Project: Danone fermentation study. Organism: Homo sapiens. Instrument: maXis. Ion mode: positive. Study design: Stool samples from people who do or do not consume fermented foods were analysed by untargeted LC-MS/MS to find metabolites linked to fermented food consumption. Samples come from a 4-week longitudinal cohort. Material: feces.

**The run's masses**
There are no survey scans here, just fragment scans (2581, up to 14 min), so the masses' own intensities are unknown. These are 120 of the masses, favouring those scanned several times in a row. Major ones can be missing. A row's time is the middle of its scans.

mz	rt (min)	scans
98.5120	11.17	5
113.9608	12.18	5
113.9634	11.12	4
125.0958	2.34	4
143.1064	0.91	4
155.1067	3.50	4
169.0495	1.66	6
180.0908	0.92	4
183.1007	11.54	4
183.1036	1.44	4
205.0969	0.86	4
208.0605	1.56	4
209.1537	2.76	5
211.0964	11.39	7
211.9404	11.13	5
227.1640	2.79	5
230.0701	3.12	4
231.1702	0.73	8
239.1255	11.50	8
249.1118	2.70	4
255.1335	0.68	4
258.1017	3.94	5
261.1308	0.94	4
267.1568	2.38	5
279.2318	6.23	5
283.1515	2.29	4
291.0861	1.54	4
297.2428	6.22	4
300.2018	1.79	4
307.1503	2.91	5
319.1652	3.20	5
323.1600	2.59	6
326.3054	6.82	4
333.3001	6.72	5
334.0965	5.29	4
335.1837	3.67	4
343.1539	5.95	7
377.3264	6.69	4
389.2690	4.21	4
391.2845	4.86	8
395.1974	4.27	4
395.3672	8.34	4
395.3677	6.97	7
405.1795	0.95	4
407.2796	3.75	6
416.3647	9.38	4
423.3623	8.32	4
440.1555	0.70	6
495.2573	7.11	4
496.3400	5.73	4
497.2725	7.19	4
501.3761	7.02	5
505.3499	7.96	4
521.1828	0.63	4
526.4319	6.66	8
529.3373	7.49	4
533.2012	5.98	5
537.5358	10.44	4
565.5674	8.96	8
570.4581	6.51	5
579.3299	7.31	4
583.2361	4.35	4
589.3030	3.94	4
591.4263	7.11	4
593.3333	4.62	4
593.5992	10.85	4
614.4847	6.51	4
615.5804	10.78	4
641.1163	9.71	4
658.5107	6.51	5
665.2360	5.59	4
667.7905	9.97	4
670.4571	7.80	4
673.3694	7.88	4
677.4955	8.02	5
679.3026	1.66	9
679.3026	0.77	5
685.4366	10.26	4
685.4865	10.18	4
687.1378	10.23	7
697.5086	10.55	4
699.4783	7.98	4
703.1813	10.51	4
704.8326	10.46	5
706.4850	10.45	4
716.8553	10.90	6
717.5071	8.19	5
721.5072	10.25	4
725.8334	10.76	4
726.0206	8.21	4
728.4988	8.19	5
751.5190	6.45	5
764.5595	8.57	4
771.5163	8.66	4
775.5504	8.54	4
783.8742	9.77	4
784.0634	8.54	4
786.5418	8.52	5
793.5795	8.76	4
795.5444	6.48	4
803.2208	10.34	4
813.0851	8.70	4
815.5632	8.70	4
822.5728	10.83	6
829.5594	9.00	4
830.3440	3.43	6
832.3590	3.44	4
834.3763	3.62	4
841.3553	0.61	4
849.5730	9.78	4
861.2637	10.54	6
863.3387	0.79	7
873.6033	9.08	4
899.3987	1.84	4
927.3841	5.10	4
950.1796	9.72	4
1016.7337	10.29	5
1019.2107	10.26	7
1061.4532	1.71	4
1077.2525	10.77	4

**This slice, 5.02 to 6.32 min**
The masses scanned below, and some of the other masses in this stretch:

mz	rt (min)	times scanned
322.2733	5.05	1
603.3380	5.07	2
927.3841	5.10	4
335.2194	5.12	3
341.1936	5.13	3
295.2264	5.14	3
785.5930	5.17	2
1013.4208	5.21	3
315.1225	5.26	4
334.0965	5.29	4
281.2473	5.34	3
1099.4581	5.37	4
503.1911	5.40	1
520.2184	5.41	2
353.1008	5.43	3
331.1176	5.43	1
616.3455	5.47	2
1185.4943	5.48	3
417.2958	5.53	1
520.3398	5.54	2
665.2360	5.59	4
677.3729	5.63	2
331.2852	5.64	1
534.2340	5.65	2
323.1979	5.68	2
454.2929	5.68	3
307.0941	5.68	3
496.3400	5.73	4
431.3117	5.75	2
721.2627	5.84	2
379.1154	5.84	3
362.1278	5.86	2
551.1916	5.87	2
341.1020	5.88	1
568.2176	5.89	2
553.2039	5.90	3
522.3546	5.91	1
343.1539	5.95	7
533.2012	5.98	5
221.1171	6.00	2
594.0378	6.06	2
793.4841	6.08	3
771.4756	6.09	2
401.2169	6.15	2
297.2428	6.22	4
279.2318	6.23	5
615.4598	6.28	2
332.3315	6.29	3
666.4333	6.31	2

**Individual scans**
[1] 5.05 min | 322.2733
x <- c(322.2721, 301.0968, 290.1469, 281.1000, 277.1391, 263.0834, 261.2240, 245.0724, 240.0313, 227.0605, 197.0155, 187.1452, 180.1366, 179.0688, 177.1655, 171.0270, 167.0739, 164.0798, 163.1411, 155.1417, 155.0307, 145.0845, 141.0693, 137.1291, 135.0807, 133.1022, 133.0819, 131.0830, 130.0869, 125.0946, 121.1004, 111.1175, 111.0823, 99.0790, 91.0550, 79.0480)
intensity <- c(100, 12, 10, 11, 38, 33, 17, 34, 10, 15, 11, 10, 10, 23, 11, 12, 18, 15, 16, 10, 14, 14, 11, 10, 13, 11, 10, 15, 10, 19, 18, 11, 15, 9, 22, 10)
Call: Low-mass fragments fit 121.1004 C9H13+.

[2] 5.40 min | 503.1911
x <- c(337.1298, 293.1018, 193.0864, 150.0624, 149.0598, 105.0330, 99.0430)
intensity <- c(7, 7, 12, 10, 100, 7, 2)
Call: C26H31O10+; most likely C26H30O10 as [M+H]+. No structure assigned. Class: Benzene and substituted derivatives.
Structure candidates for C26H30O10 [M+H]+, most likely first:
0.22 O=C(CCC(=O)OCCOCCOC(=O)c1ccccc1)OCCOCCOC(=O)c1ccccc1 (in silico)
0.78 not listed
Assigned peaks:
105.0330 C7H5O+
149.0598 C9H9O2+
293.1018 C15H17O6+

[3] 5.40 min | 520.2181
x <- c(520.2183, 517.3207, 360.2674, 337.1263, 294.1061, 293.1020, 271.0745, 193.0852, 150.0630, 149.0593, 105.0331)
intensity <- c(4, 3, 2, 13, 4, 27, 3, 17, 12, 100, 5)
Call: Appears at about the same time as scan 2, and together they fit one molecule, C26H30O10, as [M+H]+ there and [M+NH4]+ here. So this ion is probably C26H34NO10+.
Structure candidates for C26H30O10 [M+NH4]+, most likely first:
0.23 O=C(CCC(=O)OCCOCCOC(=O)c1ccccc1)OCCOCCOC(=O)c1ccccc1 (in silico)
0.77 not listed
Assigned peaks:
105.0331 C7H5O+
149.0593 C9H9O2+
193.0852 C11H13O3+
337.1263 C17H21O7+ loss of C9H13NO3
520.2183 C26H34NO10+ precursor

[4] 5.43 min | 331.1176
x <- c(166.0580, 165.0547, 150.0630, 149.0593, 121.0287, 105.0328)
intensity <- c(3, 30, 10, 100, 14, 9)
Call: C18H19O6+; most likely C18H18O6 as [M+H]+. No structure assigned. Class: Benzene and substituted derivatives.
Structure candidates for C18H18O6 [M+H]+, most likely first:
0.17 O=C(OCCOCCOC(=O)c1ccc(O)cc1)c1ccccc1 (in silico)
0.06 O=C(OCCOCCOC(=O)c1ccccc1O)c1ccccc1 (in silico)
0.77 not listed
Assigned peaks:
105.0328 C7H5O+
121.0287 C7H5O2+
149.0593 C9H9O2+ loss of C9H10O4
165.0547 C9H9O3+ loss of C9H10O3

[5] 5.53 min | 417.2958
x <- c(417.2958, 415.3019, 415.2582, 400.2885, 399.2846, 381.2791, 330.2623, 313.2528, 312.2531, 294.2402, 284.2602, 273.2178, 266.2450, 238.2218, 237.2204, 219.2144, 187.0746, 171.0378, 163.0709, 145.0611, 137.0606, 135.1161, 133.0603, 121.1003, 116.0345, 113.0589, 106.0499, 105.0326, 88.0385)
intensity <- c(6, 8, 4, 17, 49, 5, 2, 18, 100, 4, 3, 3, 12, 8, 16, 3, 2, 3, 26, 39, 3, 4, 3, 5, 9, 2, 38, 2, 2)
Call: C21H41N2O6+; most likely C21H40N2O6 as [M+H]+. No structure assigned. Class: Carboxylic acids and derivatives.
Structure candidates for C21H40N2O6 [M+H]+, most likely first:
0.20 CCCCCCCCCCCCCC(O)CC(=O)NCC(=O)NC(CO)C(=O)O (in silico)
0.04 CC(C)CCCCCCCCCCC(O)CC(=O)NCC(=O)NC(CO)C(=O)O (in silico)
0.76 not listed
Assigned peaks:
106.0499 C3H8NO3+
116.0345 C4H6NO3+
121.1003 C9H13+
145.0611 C5H9N2O3+
163.0709 C5H11N2O4+
237.2204 C16H29O+ loss of C5H12N2O5
312.2531 C18H34NO3+ loss of C3H7NO3
399.2846 C21H39N2O5+ loss of H2O
417.2958 C21H41N2O6+ precursor

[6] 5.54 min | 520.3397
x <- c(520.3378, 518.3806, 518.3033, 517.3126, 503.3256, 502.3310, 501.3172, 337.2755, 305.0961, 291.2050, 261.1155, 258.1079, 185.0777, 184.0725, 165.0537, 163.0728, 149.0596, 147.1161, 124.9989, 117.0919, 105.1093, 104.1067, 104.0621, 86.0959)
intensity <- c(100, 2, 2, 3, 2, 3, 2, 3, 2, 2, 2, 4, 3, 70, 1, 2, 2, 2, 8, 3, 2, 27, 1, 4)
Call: Fragments are those of a lysophosphatidylcholine. Mass fits LPC 18:2, C26H50NO7P, as [M+H]+. The chain is known only by its carbons and double bonds.
Assigned peaks:
86.0959 C5H12N+
104.1067 C5H14NO+
124.9989 C2H6O4P+
184.0725 C5H15NO4P+
520.3378 C26H51NO7P+ precursor

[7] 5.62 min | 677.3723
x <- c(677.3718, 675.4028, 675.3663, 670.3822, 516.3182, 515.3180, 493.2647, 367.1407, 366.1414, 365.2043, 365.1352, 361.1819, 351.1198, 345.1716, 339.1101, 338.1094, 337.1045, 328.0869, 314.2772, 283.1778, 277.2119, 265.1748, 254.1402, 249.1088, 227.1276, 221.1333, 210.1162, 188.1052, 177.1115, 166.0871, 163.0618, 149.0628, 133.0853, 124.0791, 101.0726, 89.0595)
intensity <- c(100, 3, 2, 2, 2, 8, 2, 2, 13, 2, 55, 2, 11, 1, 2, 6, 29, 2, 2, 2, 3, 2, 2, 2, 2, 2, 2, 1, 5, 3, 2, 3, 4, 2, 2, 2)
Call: Mass differences fit C6H10O5 to 515.3180. Low-mass fragments fit 133.0853 C6H13O3+.

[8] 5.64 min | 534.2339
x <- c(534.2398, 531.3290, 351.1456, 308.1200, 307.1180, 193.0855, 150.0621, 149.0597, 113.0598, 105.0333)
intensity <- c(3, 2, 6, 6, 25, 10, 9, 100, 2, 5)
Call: C27H36NO10+; most likely C27H32O10 as [M+NH4]+. No structure assigned. Class: Benzene and substituted derivatives.
Structure candidates for C27H32O10 [M+NH4]+, most likely first:
0.20 O=C(CCCC(=O)OCCOCCOC(=O)c1ccccc1)OCCOCCOC(=O)c1ccccc1 (in silico)
0.80 not listed
Assigned peaks:
105.0333 C7H5O+
149.0597 C9H9O2+
193.0855 C11H13O3+

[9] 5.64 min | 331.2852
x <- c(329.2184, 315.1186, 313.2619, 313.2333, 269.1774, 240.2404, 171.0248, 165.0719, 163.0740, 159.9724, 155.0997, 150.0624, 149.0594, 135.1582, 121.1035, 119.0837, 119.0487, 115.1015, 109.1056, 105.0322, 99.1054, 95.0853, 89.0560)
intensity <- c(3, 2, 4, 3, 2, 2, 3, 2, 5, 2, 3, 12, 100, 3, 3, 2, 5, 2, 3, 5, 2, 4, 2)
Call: Ion formula probably C19H39O4+. This scan alone may not settle the call.

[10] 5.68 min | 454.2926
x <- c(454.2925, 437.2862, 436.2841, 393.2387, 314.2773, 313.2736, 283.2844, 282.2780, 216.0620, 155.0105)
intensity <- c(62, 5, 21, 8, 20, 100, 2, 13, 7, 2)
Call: [M+H]+ of LPE 16:0, C21H44NO7P (rule-based lipid annotation). The spectrum gives chain length, not branching or attachment site.
Assigned peaks:
216.0620 C5H15NO6P+
282.2780 C18H36NO+ loss of C3H9O6P
313.2736 C19H37O3+ loss of C2H8NO4P
393.2387 C19H38O6P+ loss of C2H7NO
454.2925 C21H45NO7P+ precursor

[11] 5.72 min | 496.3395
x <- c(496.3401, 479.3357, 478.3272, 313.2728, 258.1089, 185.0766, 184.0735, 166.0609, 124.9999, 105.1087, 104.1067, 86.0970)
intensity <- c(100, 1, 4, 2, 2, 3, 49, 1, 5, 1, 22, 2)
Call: lysophosphatidylcholine; LPC 16:0; C24H50NO7P; [M+H]+. The spectrum gives chain length, not branching or attachment site.
Assigned peaks:
104.1067 C5H14NO+
124.9999 C2H6O4P+
184.0735 C5H15NO4P+
478.3272 C24H49NO6P+ loss of H2O
496.3401 C24H51NO7P+ precursor

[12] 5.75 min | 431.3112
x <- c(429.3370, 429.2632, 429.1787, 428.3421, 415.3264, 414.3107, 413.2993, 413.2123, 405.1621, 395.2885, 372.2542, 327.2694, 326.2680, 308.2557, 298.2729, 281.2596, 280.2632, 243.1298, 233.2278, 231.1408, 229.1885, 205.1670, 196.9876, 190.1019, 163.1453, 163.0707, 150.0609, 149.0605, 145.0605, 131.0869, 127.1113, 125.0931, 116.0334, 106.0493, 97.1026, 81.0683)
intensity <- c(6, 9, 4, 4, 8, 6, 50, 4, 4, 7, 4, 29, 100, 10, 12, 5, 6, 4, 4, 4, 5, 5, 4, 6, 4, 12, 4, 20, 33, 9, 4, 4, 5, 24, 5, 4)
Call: C22H43N2O6+; most likely C22H42N2O6 as [M+H]+. No structure assigned. Class: Carboxylic acids and derivatives.
Structure candidates for C22H42N2O6 [M+H]+, most likely first:
0.46 N-3-hydroxy-13-methyl-hexadecanoyl glycyl-serine, CC(C)CCCCCCCCCCCC(O)CC(=O)NCC(=O)NC(CO)C(=O)O
0.04 CCCCCCCCCCCCCCC(O)CC(=O)NCC(=O)NC(CO)C(=O)O (in silico)
0.50 not listed
Assigned peaks:
106.0493 C3H8NO3+
116.0334 C4H6NO3+
145.0605 C5H9N2O3+
163.0707 C5H11N2O4+
280.2632 C18H34NO+ loss of C4H9NO5
298.2729 C18H36NO2+ loss of C4H7NO4
326.2680 C19H36NO3+ loss of C3H7NO3
395.2885 C22H39N2O4+ loss of 2 H2O
413.2993 C22H41N2O5+ loss of H2O

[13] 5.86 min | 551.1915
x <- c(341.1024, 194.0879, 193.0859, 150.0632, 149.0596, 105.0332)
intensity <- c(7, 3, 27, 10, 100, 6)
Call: C30H31O10+; most likely C30H30O10 as [M+H]+. No structure assigned. Class: Benzene and substituted derivatives.
Structure candidates for C30H30O10 [M+H]+, most likely first:
0.22 O=C(OCCOCCOC(=O)c1ccccc1C(=O)OCCOCCOC(=O)c1ccccc1)c1ccccc1 (in silico)
0.78 not listed
Assigned peaks:
105.0332 C7H5O+
149.0596 C9H9O2+
193.0859 C11H13O3+

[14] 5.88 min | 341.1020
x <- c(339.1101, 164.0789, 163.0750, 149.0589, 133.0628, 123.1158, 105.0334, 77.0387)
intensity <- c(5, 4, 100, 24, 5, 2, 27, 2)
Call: Ion formula C19H17O6+; adduct and structure open.
Assigned peaks:
105.0334 C7H5O+
149.0589 C9H9O2+ loss of C10H8O4
163.0750 C10H11O2+ loss of C9H6O4

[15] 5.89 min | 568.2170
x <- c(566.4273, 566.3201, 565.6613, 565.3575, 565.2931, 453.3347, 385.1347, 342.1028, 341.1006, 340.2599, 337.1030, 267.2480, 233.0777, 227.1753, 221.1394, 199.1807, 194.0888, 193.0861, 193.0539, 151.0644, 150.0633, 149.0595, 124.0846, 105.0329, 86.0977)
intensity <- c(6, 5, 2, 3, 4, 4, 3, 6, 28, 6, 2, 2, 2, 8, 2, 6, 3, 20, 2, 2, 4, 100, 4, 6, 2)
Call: Elutes with scan 13, and together they fit one molecule, C30H30O10, as [M+H]+ there and [M+NH4]+ here. So this ion is probably C30H34NO10+.
Structure candidates for C30H30O10 [M+NH4]+, most likely first:
0.15 O=C(OCCOCCOC(=O)c1ccccc1C(=O)OCCOCCOC(=O)c1ccccc1)c1ccccc1 (in silico)
0.06 O=C(OCCOCCOC(=O)c1ccc(C(=O)OCCOCCOC(=O)c2ccccc2)cc1)c1ccccc1 (in silico)
0.79 not listed
Assigned peaks:
105.0329 C7H5O+
149.0595 C9H9O2+
193.0861 C11H13O3+
341.1006 C19H17O6+

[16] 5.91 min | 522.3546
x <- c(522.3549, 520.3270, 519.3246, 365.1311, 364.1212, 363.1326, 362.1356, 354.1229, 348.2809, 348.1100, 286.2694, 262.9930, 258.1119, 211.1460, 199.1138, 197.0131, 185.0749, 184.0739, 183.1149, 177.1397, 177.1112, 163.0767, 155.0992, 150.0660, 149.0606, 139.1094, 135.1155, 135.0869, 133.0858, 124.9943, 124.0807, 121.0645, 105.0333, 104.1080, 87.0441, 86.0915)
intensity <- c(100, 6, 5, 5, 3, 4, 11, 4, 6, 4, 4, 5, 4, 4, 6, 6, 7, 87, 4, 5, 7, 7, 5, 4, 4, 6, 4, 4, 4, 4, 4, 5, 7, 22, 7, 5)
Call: LPC 18:1, C26H52NO7P, [M+H]+; lysophosphatidylcholine by its class-specific fragments. Double-bond position and branching are not determined.
Assigned peaks:
87.0441 C4H7O2+
105.0333 C7H5O+
121.0645 C8H9O+
135.1155 C10H15+
211.1460 C9H24O3P+
522.3549 C26H53NO7P+ precursor

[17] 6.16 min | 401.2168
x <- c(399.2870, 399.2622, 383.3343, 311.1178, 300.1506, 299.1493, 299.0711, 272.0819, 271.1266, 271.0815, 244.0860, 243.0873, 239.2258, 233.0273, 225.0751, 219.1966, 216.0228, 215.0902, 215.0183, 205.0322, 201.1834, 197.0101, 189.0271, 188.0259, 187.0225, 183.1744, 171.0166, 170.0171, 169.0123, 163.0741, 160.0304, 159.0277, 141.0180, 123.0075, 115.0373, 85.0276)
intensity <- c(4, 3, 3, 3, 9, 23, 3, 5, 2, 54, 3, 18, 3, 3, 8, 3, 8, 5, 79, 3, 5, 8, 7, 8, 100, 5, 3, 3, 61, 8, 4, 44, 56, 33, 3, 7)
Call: C20H33O8+; most likely C20H32O8 as [M+H]+. No structure assigned. Class: Carboxylic acids and derivatives.
Assigned peaks:
85.0276 C4H5O2+
141.0180 C6H5O4+
159.0277 C6H7O5+
163.0741 C10H11O2+
169.0123 C7H5O5+
183.1744 C12H23O+
187.0225 C7H7O6+
201.1834 C12H25O2+
215.0183 C8H7O7+ loss of C12H26O
215.0902 C10H15O5+ loss of C10H18O3
225.0751 C11H13O5+ loss of C9H20O3

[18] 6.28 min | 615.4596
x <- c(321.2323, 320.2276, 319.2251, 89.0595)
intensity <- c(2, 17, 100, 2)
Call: Ion formula C36H64NaO6+; adduct and structure open. Class: Fatty Acyls.
Assigned peaks:
319.2251 C20H31O3+

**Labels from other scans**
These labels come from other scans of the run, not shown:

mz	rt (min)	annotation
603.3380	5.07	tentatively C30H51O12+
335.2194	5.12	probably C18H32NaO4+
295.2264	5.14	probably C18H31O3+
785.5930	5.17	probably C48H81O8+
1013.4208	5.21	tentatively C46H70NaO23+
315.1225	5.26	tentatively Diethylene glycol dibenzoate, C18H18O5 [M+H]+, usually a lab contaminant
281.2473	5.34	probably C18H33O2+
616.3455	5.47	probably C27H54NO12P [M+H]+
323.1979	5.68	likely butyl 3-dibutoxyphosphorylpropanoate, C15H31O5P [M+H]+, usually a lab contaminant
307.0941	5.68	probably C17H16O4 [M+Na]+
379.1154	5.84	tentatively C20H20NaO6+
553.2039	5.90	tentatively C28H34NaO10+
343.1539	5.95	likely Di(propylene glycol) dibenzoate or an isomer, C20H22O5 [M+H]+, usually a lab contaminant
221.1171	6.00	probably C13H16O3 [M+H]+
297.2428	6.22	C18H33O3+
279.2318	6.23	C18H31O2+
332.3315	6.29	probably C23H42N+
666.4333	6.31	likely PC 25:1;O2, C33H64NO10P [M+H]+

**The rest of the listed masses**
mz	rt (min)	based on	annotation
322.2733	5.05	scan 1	unknown
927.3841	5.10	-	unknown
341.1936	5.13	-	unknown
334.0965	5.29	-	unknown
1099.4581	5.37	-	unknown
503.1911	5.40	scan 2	probably C26H30O10 [M+H]+
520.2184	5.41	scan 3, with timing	probably [M+NH4]+ of the molecule that gives 503.1911 (C26H30O10)
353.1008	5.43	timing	probably [M+Na]+ of the molecule that gives 331.1176 (C18H18O6)
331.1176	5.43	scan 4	probably C18H18O6 [M+H]+
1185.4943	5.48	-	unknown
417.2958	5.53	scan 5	probably C21H40N2O6 [M+H]+
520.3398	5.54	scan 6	LPC 18:2, C26H50NO7P [M+H]+
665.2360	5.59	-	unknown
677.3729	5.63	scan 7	unknown
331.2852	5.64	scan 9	tentatively C19H39O4+
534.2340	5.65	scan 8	probably C27H32O10 [M+NH4]+
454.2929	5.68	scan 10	LPE 16:0, C21H44NO7P [M+H]+
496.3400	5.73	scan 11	LPC 16:0, C24H50NO7P [M+H]+
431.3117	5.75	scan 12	probably C22H42N2O6 [M+H]+
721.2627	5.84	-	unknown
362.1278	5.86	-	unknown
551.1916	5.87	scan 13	probably C30H30O10 [M+H]+
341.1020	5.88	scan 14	C19H17O6+
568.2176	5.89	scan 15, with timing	probably [M+NH4]+ of the molecule that gives 551.1916 (C30H30O10)
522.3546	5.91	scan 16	LPC 18:1, C26H52NO7P [M+H]+
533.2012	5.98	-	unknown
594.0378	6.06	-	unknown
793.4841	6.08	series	likely a PEG-type polymer or detergent, one of a series 44.026 Da apart in neutral mass
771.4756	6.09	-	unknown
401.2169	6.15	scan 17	probably C20H32O8 [M+H]+
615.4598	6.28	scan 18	C36H64NaO6+

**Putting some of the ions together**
- At 5.40 min, 2 masses probably come from one molecule, C26H30O10: 503.1911 [M+H]+ and 520.2184 [M+NH4]+.
- At 5.43 min, 2 masses probably come from one molecule, C18H18O6: 331.1176 [M+H]+ and 353.1008 [M+Na]+.
- At 5.87 min, 2 masses probably come from one molecule, C30H30O10: 551.1916 [M+H]+ and 568.2176 [M+NH4]+.